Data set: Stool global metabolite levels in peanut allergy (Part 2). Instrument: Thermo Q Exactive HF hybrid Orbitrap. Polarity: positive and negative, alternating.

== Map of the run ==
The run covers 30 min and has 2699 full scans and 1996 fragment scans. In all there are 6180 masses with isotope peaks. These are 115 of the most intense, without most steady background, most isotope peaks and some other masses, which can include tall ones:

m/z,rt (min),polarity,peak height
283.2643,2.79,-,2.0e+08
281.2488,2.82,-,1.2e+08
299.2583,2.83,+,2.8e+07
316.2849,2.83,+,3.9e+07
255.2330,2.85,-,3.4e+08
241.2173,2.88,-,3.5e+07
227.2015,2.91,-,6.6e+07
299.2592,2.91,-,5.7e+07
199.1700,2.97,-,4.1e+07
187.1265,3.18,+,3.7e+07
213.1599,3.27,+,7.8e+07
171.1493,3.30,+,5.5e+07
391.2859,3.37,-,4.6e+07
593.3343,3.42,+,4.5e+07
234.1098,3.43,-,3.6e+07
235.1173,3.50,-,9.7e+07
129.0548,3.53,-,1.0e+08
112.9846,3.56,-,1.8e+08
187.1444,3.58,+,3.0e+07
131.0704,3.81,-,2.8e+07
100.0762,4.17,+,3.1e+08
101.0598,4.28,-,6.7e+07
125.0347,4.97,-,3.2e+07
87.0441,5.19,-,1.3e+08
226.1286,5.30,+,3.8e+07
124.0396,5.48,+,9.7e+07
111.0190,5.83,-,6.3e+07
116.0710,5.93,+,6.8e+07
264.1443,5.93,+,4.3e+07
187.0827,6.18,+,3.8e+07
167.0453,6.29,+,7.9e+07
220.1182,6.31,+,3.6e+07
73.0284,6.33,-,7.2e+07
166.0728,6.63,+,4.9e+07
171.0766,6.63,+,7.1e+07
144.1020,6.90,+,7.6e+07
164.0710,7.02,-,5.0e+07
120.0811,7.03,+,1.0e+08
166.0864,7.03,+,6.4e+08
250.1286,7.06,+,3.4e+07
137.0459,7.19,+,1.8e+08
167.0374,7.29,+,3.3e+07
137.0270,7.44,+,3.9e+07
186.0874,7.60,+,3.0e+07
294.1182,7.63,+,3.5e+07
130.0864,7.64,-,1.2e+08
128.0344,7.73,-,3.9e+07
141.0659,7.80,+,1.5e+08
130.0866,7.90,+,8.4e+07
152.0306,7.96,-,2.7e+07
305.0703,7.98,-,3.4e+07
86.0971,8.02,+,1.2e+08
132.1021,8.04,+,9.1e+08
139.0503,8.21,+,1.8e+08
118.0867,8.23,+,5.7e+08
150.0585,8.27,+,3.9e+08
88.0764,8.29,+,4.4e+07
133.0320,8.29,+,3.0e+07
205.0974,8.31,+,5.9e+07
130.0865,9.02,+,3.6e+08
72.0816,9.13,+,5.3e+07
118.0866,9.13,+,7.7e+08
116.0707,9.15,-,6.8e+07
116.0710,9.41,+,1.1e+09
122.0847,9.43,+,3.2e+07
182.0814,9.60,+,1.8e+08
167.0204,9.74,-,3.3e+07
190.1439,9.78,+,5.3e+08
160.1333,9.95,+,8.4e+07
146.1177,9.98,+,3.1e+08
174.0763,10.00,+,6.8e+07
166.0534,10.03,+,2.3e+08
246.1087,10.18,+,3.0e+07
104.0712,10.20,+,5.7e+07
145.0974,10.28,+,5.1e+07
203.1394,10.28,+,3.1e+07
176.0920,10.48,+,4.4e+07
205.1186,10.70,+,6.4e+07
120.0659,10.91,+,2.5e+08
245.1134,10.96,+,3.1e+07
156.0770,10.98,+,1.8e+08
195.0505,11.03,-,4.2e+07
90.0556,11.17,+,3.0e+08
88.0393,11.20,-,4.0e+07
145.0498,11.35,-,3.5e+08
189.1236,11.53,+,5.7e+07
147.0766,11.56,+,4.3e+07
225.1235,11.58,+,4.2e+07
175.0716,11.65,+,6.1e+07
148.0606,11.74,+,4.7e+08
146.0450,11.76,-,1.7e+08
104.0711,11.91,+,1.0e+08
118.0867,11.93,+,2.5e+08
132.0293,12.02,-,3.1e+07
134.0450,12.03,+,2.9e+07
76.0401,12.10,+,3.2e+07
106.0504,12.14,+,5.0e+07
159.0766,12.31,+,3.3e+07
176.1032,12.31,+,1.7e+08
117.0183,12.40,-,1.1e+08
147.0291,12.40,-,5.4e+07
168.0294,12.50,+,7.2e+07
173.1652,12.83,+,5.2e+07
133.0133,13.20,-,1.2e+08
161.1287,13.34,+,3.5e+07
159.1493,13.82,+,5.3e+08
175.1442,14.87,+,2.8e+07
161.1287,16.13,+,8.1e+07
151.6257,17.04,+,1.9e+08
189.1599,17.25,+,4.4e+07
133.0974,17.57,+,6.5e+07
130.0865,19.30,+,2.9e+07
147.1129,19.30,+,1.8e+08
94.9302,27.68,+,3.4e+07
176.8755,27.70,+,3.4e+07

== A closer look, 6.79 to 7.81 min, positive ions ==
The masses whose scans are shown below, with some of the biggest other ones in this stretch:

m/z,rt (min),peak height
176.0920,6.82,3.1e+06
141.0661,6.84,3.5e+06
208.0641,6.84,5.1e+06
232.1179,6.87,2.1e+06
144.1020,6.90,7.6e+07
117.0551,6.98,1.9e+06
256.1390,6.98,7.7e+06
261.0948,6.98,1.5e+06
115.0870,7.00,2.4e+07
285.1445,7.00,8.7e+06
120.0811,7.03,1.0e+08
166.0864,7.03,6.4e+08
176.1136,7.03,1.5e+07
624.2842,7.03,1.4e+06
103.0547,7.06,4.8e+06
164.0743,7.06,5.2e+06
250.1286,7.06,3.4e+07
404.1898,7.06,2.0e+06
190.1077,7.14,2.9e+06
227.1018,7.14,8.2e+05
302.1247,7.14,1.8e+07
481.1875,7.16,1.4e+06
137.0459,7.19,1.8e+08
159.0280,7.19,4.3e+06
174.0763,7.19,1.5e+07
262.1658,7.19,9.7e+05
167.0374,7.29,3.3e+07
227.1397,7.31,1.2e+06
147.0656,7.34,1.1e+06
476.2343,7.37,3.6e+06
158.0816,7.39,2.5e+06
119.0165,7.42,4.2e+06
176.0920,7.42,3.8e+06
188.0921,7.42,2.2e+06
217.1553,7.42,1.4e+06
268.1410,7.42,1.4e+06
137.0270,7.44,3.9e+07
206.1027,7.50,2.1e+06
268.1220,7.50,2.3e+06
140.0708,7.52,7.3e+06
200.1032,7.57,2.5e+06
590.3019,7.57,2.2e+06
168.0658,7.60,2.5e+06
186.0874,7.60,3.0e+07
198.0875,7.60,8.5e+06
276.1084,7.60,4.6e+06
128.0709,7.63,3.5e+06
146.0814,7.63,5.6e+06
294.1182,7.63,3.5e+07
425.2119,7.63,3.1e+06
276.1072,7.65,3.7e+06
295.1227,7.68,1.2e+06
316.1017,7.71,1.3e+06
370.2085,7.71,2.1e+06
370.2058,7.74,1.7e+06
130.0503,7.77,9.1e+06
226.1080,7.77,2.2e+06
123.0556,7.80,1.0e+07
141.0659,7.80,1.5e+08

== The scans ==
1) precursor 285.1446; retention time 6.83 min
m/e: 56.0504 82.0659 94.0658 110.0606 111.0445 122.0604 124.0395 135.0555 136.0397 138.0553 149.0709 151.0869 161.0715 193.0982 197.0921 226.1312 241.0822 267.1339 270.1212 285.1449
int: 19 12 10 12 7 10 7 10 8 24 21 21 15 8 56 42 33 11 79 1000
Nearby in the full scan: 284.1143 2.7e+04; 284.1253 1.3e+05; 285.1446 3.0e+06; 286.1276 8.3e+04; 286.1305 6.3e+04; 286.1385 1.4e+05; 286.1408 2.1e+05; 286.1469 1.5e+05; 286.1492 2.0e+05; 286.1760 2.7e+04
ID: [M+H]+ of C13H20N2O5; best candidate, uncertain: Palythene, CC=CNC1=C(OC)C(=NCC(=O)O)CC(O)(CO)C1. Likely class: Carboxylic acids and derivatives.
Candidates for C13H20N2O5 [M+H]+, with the chance of each: Palythene, CC=CNC1=C(OC)C(=NCC(=O)O)CC(O)(CO)C1, p=0.60 | none of these, p=0.40
Fragment ions: 285.1449 precursor | 270.1212 C12H18N2O5+• | 267.1339 C13H19N2O4+ (H2O lost) | 241.0822 C10H13N2O5+ (C3H8 lost) | 226.1312 C11H18N2O3+• | 197.0921 C9H13N2O3+ (C4H8O2 lost) | 193.0982 C10H13N2O2+ (C3H8O3 lost) | 151.0869 C8H11N2O+ (C5H10O4 lost) | 149.0709 C8H9N2O+ (C5H12O4 lost) | 138.0553 C7H8NO2+ (C6H13NO3 lost) | 136.0397 C7H6NO2+ (C6H15NO3 lost) | 135.0555 C7H7N2O+ (C6H14O4 lost) | 124.0395 C6H6NO2+ (C7H15NO3 lost) | 122.0604 C7H8NO+ (C6H13NO4 lost) | 111.0445 C6H7O2+ (C7H14N2O3 lost) | 110.0606 C6H8NO+ (C7H13NO4 lost) | 94.0658 C6H8N+ (C7H13NO5 lost) | 82.0659 C5H8N+ | 56.0504 C3H6N+

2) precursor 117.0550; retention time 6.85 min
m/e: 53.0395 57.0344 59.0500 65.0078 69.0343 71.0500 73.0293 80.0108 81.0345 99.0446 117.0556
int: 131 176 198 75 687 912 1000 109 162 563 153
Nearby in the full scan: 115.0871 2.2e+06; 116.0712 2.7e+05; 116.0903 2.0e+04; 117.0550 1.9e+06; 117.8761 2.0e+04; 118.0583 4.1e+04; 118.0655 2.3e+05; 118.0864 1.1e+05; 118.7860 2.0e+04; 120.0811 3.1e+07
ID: Composition C5H9O3+; not identified further.
Fragment ions: 117.0556 precursor | 99.0446 C5H7O2+ (H2O lost) | 81.0345 C5H5O+ (2 H2O lost) | 73.0293 C3H5O2+ (C2H4O lost) | 71.0500 C4H7O+ (CH2O2 lost) | 69.0343 C4H5O+ (CH4O2 lost) | 59.0500 C3H7O+ (C2H2O2 lost) | 57.0344 C3H5O+ (C2H4O2 lost) | 53.0395 C4H5+ (CH2O2 + H2O lost)

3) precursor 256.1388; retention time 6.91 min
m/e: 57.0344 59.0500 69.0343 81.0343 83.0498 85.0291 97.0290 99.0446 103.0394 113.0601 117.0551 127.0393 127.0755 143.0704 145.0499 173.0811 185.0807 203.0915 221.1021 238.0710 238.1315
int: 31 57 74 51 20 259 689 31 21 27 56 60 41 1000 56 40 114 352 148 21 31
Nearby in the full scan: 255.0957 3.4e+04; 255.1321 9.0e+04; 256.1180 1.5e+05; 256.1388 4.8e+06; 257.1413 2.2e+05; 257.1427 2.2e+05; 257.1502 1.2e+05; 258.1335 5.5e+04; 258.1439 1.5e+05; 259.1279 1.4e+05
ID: Composition C9H22NO7+; not identified further.
Fragment ions: 221.1021 C9H17O6+ (H2O + NH3 lost) | 203.0915 C9H15O5+ (2 H2O + NH3 lost) | 185.0807 C9H13O4+ | 145.0499 C6H9O4+ | 143.0704 C7H11O3+ | 127.0755 C7H11O2+ | 127.0393 C6H7O3+ | 117.0551 C5H9O3+ | 97.0290 C5H5O2+ | 85.0291 C4H5O2+ | 81.0343 C5H5O+ | 69.0343 C4H5O+ | 59.0500 C3H7O+ (C6H15NO6 lost)

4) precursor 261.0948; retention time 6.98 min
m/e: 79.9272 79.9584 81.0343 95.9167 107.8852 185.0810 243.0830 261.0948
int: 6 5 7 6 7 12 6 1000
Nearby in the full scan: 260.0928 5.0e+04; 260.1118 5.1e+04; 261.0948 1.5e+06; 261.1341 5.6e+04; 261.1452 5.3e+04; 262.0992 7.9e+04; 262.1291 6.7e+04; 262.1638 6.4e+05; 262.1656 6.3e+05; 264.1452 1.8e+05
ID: C9H18NaO7+; most likely C9H18O7 as [M+Na]+. No structure assigned. Another ion of the same compound would help confirm this.
Fragment ions: 261.0948 precursor | 243.0830 C9H16NaO6+ (H2O lost) | 185.0810 C9H13O4+ | 81.0343 C5H5O+

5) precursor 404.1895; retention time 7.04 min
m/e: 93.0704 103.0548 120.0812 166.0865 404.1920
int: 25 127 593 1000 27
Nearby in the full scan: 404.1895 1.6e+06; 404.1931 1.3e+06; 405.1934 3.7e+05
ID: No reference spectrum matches. Ranked ion formulas (unconfirmed): C22H30NO4S+, score 0.58; C18H30NO9+, score 0.14; C16H31NNaO9+, score 0.12. If right, neutral C22H29NO4S, [M+H]+. Under C22H30NO4S+: assigned product ions: 166.0865 C9H12NO2+, 120.0812 C8H10N+, 103.0548 C8H7+.

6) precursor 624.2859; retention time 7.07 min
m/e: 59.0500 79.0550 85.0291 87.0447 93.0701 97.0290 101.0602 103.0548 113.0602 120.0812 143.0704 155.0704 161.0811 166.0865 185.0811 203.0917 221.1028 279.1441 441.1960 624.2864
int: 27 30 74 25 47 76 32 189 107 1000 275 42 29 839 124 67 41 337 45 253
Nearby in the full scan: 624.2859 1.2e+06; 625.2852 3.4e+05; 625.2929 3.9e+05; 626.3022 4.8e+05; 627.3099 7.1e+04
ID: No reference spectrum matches. Ranked ion formulas (unconfirmed): C27H46NO15+, score 0.52. If right, neutral C27H42O15, [M+NH4]+. Under C27H46NO15+: peaks explained: 441.1960 C18H33O12+, 279.1441 C12H23O7+, 221.1028 C9H17O6+, 203.0917 C9H15O5+, 185.0811 C9H13O4+, 166.0865 C9H12NO2+, 155.0704 C8H11O3+, 143.0704 C7H11O3+, 113.0602 C6H9O2+, 103.0548 C8H7+, 97.0290 C5H5O2+, 93.0701 C7H9+, 85.0291 C4H5O2+.

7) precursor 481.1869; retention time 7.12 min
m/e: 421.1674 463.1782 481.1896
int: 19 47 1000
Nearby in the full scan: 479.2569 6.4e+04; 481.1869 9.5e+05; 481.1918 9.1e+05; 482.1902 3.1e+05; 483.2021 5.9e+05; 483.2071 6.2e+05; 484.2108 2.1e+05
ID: Best ion formula, uncertain: C18H34NaO13+.
Fragment ions: 481.1896 precursor | 463.1782 C18H32NaO12+ (H2O lost) | 421.1674 C16H30NaO11+ (C2H4O2 lost)

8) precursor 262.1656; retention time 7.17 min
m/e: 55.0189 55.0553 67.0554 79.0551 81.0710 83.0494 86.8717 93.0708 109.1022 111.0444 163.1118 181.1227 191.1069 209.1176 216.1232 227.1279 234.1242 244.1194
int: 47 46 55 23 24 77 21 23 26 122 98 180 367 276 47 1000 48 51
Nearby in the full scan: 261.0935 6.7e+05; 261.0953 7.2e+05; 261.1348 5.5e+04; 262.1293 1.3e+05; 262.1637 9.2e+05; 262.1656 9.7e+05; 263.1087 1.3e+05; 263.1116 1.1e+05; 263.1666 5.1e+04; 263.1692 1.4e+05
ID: C12H24NO5+; most likely C12H20O5 as [M+NH4]+. No structure assigned.
Fragment ions: 227.1279 C12H19O4+ (H2O + NH3 lost) | 216.1232 C10H18NO4+ (C2H6O lost) | 209.1176 C12H17O3+ (2 H2O + NH3 lost) | 191.1069 C12H15O2+ | 181.1227 C11H17O2+ | 163.1118 C11H15O+ | 111.0444 C6H7O2+ | 83.0494 C5H7O+ (C7H17NO4 lost) | 67.0554 C5H7+ (C7H17NO5 lost) | 55.0553 C4H7+ | 55.0189 C3H3O+

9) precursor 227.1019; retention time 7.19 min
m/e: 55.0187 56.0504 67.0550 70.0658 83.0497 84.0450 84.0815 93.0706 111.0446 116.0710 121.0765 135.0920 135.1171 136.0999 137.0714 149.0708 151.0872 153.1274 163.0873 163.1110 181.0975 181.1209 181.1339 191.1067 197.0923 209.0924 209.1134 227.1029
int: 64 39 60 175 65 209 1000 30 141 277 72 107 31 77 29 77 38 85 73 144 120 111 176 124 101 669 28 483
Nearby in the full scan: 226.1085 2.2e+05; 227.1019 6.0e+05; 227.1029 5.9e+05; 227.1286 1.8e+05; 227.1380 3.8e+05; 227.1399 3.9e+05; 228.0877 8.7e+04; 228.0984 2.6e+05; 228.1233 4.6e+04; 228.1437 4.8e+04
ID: Best ion formula, uncertain: C10H15N2O4+. The spectrum may be mixed.
Fragment ions: 227.1029 precursor | 209.0924 C10H13N2O3+ (H2O lost) | 197.0923 C9H13N2O3+ (CH2O lost) | 181.0975 C9H13N2O2+ (CH2O2 lost) | 163.0873 C9H11N2O+ (CH2O2 + H2O lost) | 149.0708 C8H9N2O+ (C2H6O3 lost) | 135.0920 C8H11N2+ (C2H4O4 lost) | 121.0765 C7H9N2+ (C3H6O4 lost) | 116.0710 C5H10NO2+ (C5H5NO2 lost) | 111.0446 C6H7O2+ (C4H8N2O2 lost) | 84.0815 C5H10N+ (C5H5NO4 lost) | 84.0450 C4H6NO+ (C6H9NO3 lost) | 83.0497 C5H7O+ (C5H8N2O3 lost) | 70.0658 C4H8N+ (C6H7NO4 lost) | 67.0550 C5H7+ (C5H8N2O4 lost) | 55.0187 C3H3O+ (C7H12N2O3 lost)

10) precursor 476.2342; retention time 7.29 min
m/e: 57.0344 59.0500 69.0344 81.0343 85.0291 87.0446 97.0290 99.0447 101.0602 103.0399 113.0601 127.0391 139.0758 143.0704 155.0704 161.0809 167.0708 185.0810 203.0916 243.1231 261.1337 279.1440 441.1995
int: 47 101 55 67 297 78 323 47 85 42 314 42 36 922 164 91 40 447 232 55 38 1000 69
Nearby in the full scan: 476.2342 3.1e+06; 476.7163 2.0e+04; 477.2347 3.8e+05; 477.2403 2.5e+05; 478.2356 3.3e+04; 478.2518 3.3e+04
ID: C18H38NO13+; most likely C18H34O13 as [M+NH4]+. No structure assigned.
Fragment ions: 441.1995 C18H33O12+ (H2O + NH3 lost) | 279.1440 C12H23O7+ (C6H15NO6 lost) | 243.1231 C12H19O5+ | 203.0916 C9H15O5+ | 185.0810 C9H13O4+ | 167.0708 C9H11O3+ | 161.0809 C7H13O4+ | 155.0704 C8H11O3+ | 143.0704 C7H11O3+ | 127.0391 C6H7O3+ | 113.0601 C6H9O2+ | 103.0399 C4H7O3+ | 101.0602 C5H9O2+ | 99.0447 C5H7O2+ | 97.0290 C5H5O2+ | 87.0446 C4H7O2+ | 85.0291 C4H5O2+ | 81.0343 C5H5O+ | 69.0344 C4H5O+ | 59.0500 C3H7O+ | 57.0344 C3H5O+

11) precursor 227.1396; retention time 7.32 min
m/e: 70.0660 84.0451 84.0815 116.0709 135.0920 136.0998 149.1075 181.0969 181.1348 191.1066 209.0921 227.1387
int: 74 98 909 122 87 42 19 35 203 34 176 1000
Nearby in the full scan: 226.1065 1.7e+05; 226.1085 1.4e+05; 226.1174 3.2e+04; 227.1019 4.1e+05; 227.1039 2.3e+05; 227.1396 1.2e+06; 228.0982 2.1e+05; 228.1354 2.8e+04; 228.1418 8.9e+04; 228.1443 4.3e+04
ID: C11H19N2O3+; most likely C11H18N2O3 as [M+H]+. No structure assigned. Likely class: Carboxylic acids and derivatives.
Candidates for C11H18N2O3 [M+H]+, with the chance of each: 1-(piperidine-2-carbonyl)pyrrolidine-2-carboxylic acid, O=C(O)C1CCCN1C(=O)C1CCCCN1, p=0.45 | CC1CCNC1C(=O)N1CCCC1C(=O)O, p=0.04 | none of these, p=0.51
Fragment ions: 227.1387 precursor | 181.1348 C10H17N2O+ (CH2O2 lost) | 135.0920 C8H11N2+ (C3H8O3 lost) | 116.0709 C5H10NO2+ (C6H9NO lost) | 84.0815 C5H10N+ (C6H9NO3 lost) | 84.0451 C4H6NO+ (C7H13NO2 lost) | 70.0660 C4H8N+ (C7H11NO3 lost)

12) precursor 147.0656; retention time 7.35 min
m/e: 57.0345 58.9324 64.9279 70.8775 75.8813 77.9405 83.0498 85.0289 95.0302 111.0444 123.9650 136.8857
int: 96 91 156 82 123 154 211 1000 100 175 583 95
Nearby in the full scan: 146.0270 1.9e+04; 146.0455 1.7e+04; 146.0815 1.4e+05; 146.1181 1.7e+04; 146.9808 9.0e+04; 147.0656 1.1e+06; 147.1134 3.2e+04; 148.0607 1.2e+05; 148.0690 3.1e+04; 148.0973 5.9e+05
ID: Composition C6H11O4+; not identified further.
Fragment ions: 111.0444 C6H7O2+ (2 H2O lost) | 85.0289 C4H5O2+ (C2H6O2 lost) | 83.0498 C5H7O+ (CH2O2 + H2O lost) | 57.0345 C3H5O+ (C3H6O3 lost)

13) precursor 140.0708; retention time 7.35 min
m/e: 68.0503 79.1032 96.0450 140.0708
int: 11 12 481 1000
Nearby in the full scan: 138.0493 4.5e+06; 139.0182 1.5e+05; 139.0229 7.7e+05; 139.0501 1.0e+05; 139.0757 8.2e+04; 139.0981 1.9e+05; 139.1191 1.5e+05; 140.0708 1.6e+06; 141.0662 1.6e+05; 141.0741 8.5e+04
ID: Composition C7H10NO2+; not identified further.
Fragment ions: 140.0708 precursor | 96.0450 C5H6NO+ (C2H4O lost)

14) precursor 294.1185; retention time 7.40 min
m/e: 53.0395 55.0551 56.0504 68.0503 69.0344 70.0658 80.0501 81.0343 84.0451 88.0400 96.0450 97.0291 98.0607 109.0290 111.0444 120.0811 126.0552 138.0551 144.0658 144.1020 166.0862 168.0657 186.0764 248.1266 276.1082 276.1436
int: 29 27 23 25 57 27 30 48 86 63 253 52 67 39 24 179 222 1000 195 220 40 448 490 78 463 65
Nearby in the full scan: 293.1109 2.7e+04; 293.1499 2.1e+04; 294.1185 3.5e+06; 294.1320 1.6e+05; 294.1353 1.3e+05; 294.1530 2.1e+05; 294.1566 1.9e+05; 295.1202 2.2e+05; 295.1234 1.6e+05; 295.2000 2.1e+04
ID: [M+H]+ of C11H19NO8; probably N-Acetylmuramic Acid, CC(=O)NC1C(O)OC(CO)C(O)C1OC(C)C(=O)O or a near isomer. Likely class: Organooxygen compounds.
Candidates for C11H19NO8 [M+H]+, with the chance of each: N-Acetylmuramic Acid, CC(=O)NC1C(O)OC(CO)C(O)C1OC(C)C(=O)O, p=0.62 | none of these, p=0.38
Fragment ions: 276.1082 C11H18NO7+ (H2O lost) | 186.0764 C8H12NO4+ (C3H8O4 lost) | 168.0657 C8H10NO3+ | 144.1020 C7H14NO2+ (C4H6O6 lost) | 144.0658 C6H10NO3+ (C5H10O5 lost) | 138.0551 C7H8NO2+ | 126.0552 C6H8NO2+ (C5H12O6 lost) | 120.0811 C8H10N+ | 98.0607 C5H8NO+ (C6H12O7 lost) | 97.0291 C5H5O2+ (C6H15NO6 lost) | 96.0450 C5H6NO+ (C6H14O7 lost) | 88.0400 C3H6NO2+ | 84.0451 C4H6NO+ | 81.0343 C5H5O+ | 69.0344 C4H5O+

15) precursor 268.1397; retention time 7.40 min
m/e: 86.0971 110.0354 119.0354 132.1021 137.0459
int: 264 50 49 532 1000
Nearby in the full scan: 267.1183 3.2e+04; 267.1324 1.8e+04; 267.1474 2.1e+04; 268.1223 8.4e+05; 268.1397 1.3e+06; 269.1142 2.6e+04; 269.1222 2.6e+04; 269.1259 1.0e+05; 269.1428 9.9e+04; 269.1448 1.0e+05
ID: C11H18N5O3+; most likely C11H17N5O3 as [M+H]+. No structure assigned. Likely class: Carboxylic acids and derivatives.
Fragment ions: 137.0459 C5H5N4O+ (C6H13NO2 lost) | 132.1021 C6H14NO2+ (C5H4N4O lost) | 119.0354 C5H3N4+ (C6H15NO3 lost) | 110.0354 C4H4N3O+ (C7H14N2O2 lost) | 86.0971 C5H12N+ (C6H6N4O3 lost)

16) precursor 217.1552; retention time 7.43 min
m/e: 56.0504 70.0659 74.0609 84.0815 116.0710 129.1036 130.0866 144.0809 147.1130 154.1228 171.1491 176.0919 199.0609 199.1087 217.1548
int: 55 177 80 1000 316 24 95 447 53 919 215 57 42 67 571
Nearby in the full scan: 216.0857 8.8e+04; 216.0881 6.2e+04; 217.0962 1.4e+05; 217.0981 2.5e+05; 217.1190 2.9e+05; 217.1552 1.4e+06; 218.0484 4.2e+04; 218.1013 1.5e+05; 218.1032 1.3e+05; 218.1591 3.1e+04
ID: C10H21N2O3+; most likely C10H20N2O3 as [M+H]+. No structure assigned. Likely class: Carboxylic acids and derivatives.
Fragment ions: 217.1548 precursor | 171.1491 C9H19N2O+ (CH2O2 lost) | 154.1228 C9H16NO+ (CH5NO2 lost) | 147.1130 C6H15N2O2+ (C4H6O lost) | 130.0866 C6H12NO2+ (C4H9NO lost) | 116.0710 C5H10NO2+ (C5H11NO lost) | 84.0815 C5H10N+ (C5H11NO3 lost) | 74.0609 C3H8NO+ (C7H13NO2 lost) | 70.0659 C4H8N+ (C6H13NO3 lost) | 56.0504 C3H6N+ (C7H15NO3 lost)

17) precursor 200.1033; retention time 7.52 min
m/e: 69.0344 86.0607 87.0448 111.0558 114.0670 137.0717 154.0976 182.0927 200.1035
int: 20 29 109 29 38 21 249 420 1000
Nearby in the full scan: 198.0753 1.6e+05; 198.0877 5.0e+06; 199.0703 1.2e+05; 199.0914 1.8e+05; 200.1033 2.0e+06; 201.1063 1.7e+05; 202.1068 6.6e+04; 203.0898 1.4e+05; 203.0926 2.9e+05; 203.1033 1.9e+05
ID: C8H14N3O3+; most likely C8H13N3O3 as [M+H]+. No structure assigned. Likely class: Carboxylic acids and derivatives.
Candidates for C8H13N3O3 [M+H]+, with the chance of each: 4-(2-imino-3-methyl-5-oxoimidazolidin-1-yl)butanoic acid, CN1CC(=O)N(CCCC(=O)O)C1=N, p=0.20 | CN1CC(=O)NC1=NCCCC(=O)O (in silico), p=0.03 | none of these, p=0.77
Fragment ions: 200.1035 precursor | 182.0927 C8H12N3O2+ (H2O lost) | 154.0976 C7H12N3O+ (CH2O2 lost) | 137.0717 C7H9N2O+ (CH5NO2 lost) | 114.0670 C4H8N3O+ (C4H6O2 lost) | 111.0558 C5H7N2O+ (C3H7NO2 lost) | 87.0448 C4H7O2+ (C4H7N3O lost) | 86.0607 C4H8NO+ (C4H6N2O2 lost) | 69.0344 C4H5O+ (C4H9N3O2 lost)

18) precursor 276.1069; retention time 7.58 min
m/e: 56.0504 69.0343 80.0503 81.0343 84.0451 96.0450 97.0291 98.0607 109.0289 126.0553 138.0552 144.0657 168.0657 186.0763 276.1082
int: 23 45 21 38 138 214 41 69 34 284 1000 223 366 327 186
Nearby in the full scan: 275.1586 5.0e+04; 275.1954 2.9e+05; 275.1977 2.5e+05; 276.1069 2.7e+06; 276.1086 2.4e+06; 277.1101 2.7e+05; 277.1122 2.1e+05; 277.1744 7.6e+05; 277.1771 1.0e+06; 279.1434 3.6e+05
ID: Appears at about the same time as scan 14, and together they fit one molecule, C11H19NO8, as [M+H]+ there and [M+H-H2O]+ here. [M+H-H2O]+ of C11H19NO8; probably N-Acetylmuramic Acid, CC(=O)NC1C(O)OC(CO)C(O)C1OC(C)C(=O)O or a near isomer. Likely class: Organooxygen compounds.
Candidates, with the chance of each: N-Acetylmuramic Acid, CC(=O)NC1C(O)OC(CO)C(O)C1OC(C)C(=O)O as [M+H-H2O]+, p=0.41 | CC(O)=NC1C2OCC(O2)C(O)C1OC(C)C(=O)O as [M+H]+, p=0.13 | none of these, p=0.46
Fragment ions: 276.1082 precursor | 186.0763 C8H12NO4+ (C3H6O3 lost) | 168.0657 C8H10NO3+ (C3H8O4 lost) | 144.0657 C6H10NO3+ (C5H8O4 lost) | 138.0552 C7H8NO2+ (C4H10O5 lost) | 126.0553 C6H8NO2+ (C5H10O5 lost) | 98.0607 C5H8NO+ (C6H10O6 lost) | 97.0291 C5H5O2+ (C6H13NO5 lost) | 96.0450 C5H6NO+ (C6H12O6 lost) | 84.0451 C4H6NO+ (C7H12O6 lost) | 69.0343 C4H5O+

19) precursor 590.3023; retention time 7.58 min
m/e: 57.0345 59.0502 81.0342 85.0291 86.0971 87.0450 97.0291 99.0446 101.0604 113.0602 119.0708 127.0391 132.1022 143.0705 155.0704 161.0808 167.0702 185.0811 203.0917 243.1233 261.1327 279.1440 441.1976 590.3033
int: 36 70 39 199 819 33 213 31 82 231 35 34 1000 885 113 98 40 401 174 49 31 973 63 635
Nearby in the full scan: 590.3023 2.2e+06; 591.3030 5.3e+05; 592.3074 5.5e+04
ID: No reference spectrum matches. Ranked ion formulas (unconfirmed): C24H48NO15+, score 0.33. Fragments with one fitting formula: 113.0602 C6H9O2+, 101.0604 C5H9O2+, 97.0291 C5H5O2+, 86.0971 C5H12N+, 85.0291 C4H5O2+, 59.0502 C3H7O+. Often a marker: 86.0971 (leucine or isoleucine immonium); isomers are possible.

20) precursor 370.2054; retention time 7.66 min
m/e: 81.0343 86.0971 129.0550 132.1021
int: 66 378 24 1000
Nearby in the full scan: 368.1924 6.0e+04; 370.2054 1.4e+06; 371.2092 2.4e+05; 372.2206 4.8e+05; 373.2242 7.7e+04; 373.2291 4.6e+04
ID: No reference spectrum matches. Ranked ion formulas (unconfirmed): C19H32NO4S+, score 0.66; C15H32NO9+, score 0.15. If right, neutral C19H31NO4S, [M+H]+. Under C19H32NO4S+: fragment formulas: 132.1021 C6H14NO2+, 86.0971 C5H12N+, 81.0343 C5H5O+.

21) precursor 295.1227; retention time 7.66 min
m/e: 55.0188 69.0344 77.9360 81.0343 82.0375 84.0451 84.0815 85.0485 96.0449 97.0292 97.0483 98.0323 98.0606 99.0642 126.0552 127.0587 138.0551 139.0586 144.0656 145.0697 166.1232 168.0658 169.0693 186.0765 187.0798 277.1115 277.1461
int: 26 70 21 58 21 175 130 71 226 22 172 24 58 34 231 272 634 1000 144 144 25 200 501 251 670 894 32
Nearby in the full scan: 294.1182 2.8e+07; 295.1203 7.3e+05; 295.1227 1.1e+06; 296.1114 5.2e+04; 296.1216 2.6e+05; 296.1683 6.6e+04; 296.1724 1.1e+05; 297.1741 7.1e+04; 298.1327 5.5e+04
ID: Composition C11H20NO8+; not identified further. The selected precursor is its M+1 isotope peak.

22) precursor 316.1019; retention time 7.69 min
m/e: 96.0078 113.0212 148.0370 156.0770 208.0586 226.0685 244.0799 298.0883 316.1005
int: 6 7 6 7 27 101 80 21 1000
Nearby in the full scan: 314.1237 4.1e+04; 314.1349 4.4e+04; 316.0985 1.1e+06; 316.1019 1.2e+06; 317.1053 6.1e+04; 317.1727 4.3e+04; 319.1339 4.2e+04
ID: Neutral formula C11H19NO8 ([M+Na]+); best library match N-Acetylmuramic Acid, SMILES CC(=O)NC1C(O)OC(CO)C(O)C1OC(C)C(=O)O. Isomers are not excluded. Belongs to Organic oxygen compounds > Organooxygen compounds.
Fragment ions: 316.1005 precursor | 244.0799 C8H15NNaO6+ (C3H4O2 lost) | 226.0685 C8H13NNaO5+ (C3H6O3 lost) | 208.0586 C8H11NNaO4+ (C3H8O4 lost) | 148.0370 C6H7NNaO2+ (C5H12O6 lost) | 113.0212 C3H6NaO3+

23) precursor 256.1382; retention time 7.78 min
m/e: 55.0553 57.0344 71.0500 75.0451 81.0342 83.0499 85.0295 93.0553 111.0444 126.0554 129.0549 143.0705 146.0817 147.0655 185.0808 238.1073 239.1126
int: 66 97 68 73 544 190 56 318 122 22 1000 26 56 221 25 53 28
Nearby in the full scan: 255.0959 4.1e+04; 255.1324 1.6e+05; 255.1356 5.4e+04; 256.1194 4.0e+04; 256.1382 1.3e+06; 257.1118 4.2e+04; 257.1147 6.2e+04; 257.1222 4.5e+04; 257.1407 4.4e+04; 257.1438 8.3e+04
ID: This mass peaks at the same time as that of scan 4, and together they fit one molecule, C9H18O7, as [M+Na]+ there and [M+NH4]+ here. That would make the ion C9H22NO7+.
Fragment ions: 147.0655 C6H11O4+ | 129.0549 C6H9O3+ | 111.0444 C6H7O2+ | 93.0553 C3H9O3+ (C6H13NO4 lost) | 85.0295 C4H5O2+ | 83.0499 C5H7O+ | 81.0342 C5H5O+ | 75.0451 C3H7O2+ (C6H15NO5 lost) | 71.0500 C4H7O+ | 57.0344 C3H5O+ | 55.0553 C4H7+

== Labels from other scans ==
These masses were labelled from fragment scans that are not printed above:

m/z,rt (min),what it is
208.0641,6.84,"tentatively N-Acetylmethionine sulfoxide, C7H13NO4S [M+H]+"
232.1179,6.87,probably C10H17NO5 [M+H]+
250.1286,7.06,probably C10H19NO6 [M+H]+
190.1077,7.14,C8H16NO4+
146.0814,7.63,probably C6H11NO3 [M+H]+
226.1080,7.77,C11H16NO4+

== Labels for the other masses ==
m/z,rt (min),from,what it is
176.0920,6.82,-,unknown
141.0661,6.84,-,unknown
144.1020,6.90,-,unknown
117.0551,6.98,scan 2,C5H9O3+
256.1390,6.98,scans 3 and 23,probably C9H18O7 [M+NH4]+
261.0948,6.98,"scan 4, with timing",probably [M+Na]+ of the molecule that gives 256.1390 (C9H18O7)
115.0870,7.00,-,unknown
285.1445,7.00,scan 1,"tentatively Palythene, C13H20N2O5 [M+H]+"
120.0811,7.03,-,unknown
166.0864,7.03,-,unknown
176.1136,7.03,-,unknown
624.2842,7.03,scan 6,unknown
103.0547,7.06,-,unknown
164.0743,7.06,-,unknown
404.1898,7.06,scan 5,unknown
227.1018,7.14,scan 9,tentatively C10H15N2O4+ (the spectrum may be mixed)
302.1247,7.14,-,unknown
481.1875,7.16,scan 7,tentatively C18H34NaO13+
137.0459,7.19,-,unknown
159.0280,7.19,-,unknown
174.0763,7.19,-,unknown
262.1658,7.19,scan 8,probably C12H20O5 [M+NH4]+
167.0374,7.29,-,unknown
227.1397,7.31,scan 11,probably C11H18N2O3 [M+H]+
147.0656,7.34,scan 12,C6H11O4+
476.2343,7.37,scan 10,probably C18H34O13 [M+NH4]+
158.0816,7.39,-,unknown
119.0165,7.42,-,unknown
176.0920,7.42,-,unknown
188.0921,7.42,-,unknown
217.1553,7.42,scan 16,probably C10H20N2O3 [M+H]+
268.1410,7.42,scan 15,probably C11H17N5O3 [M+H]+
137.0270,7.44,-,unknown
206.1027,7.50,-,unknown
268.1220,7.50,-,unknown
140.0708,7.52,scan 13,C7H10NO2+
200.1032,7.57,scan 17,probably C8H13N3O3 [M+H]+
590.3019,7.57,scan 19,unknown
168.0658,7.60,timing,probably an in-source fragment of the molecule that gives 294.1182 (likely N-Acetylmuramic Acid or an isomer)
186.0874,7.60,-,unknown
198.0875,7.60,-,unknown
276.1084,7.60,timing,probably [M+H-H2O]+ of the molecule that gives 294.1182 (likely N-Acetylmuramic Acid or an isomer)
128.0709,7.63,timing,probably [M+H-H2O]+ of the molecule that gives 146.0814 (C6H11NO3)
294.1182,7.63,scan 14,"likely N-Acetylmuramic Acid or an isomer, C11H19NO8 [M+H]+"
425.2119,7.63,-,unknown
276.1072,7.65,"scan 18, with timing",probably [M+H-H2O]+ of the molecule that gives 294.1182 (likely N-Acetylmuramic Acid or an isomer)
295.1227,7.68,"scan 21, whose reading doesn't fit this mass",unknown
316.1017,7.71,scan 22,"putatively N-Acetylmuramic Acid, C11H19NO8 [M+Na]+"
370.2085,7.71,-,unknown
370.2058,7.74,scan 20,unknown
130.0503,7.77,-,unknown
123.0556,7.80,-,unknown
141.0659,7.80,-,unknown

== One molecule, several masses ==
- At 6.98 min, 2 masses probably come from one molecule, C9H18O7: 256.1390 [M+NH4]+ and 261.0948 [M+Na]+.
- At 7.63 min, 4 masses probably come from one molecule, likely N-Acetylmuramic Acid or an isomer (C11H19NO8): 294.1182 [M+H]+, 276.1072 [M+H-H2O]+, 276.1084 [M+H-H2O]+ and 168.0658 fragment.
- At 7.63 min, 2 masses probably come from one molecule, C6H11NO3: 146.0814 [M+H]+ and 128.0709 [M+H-H2O]+.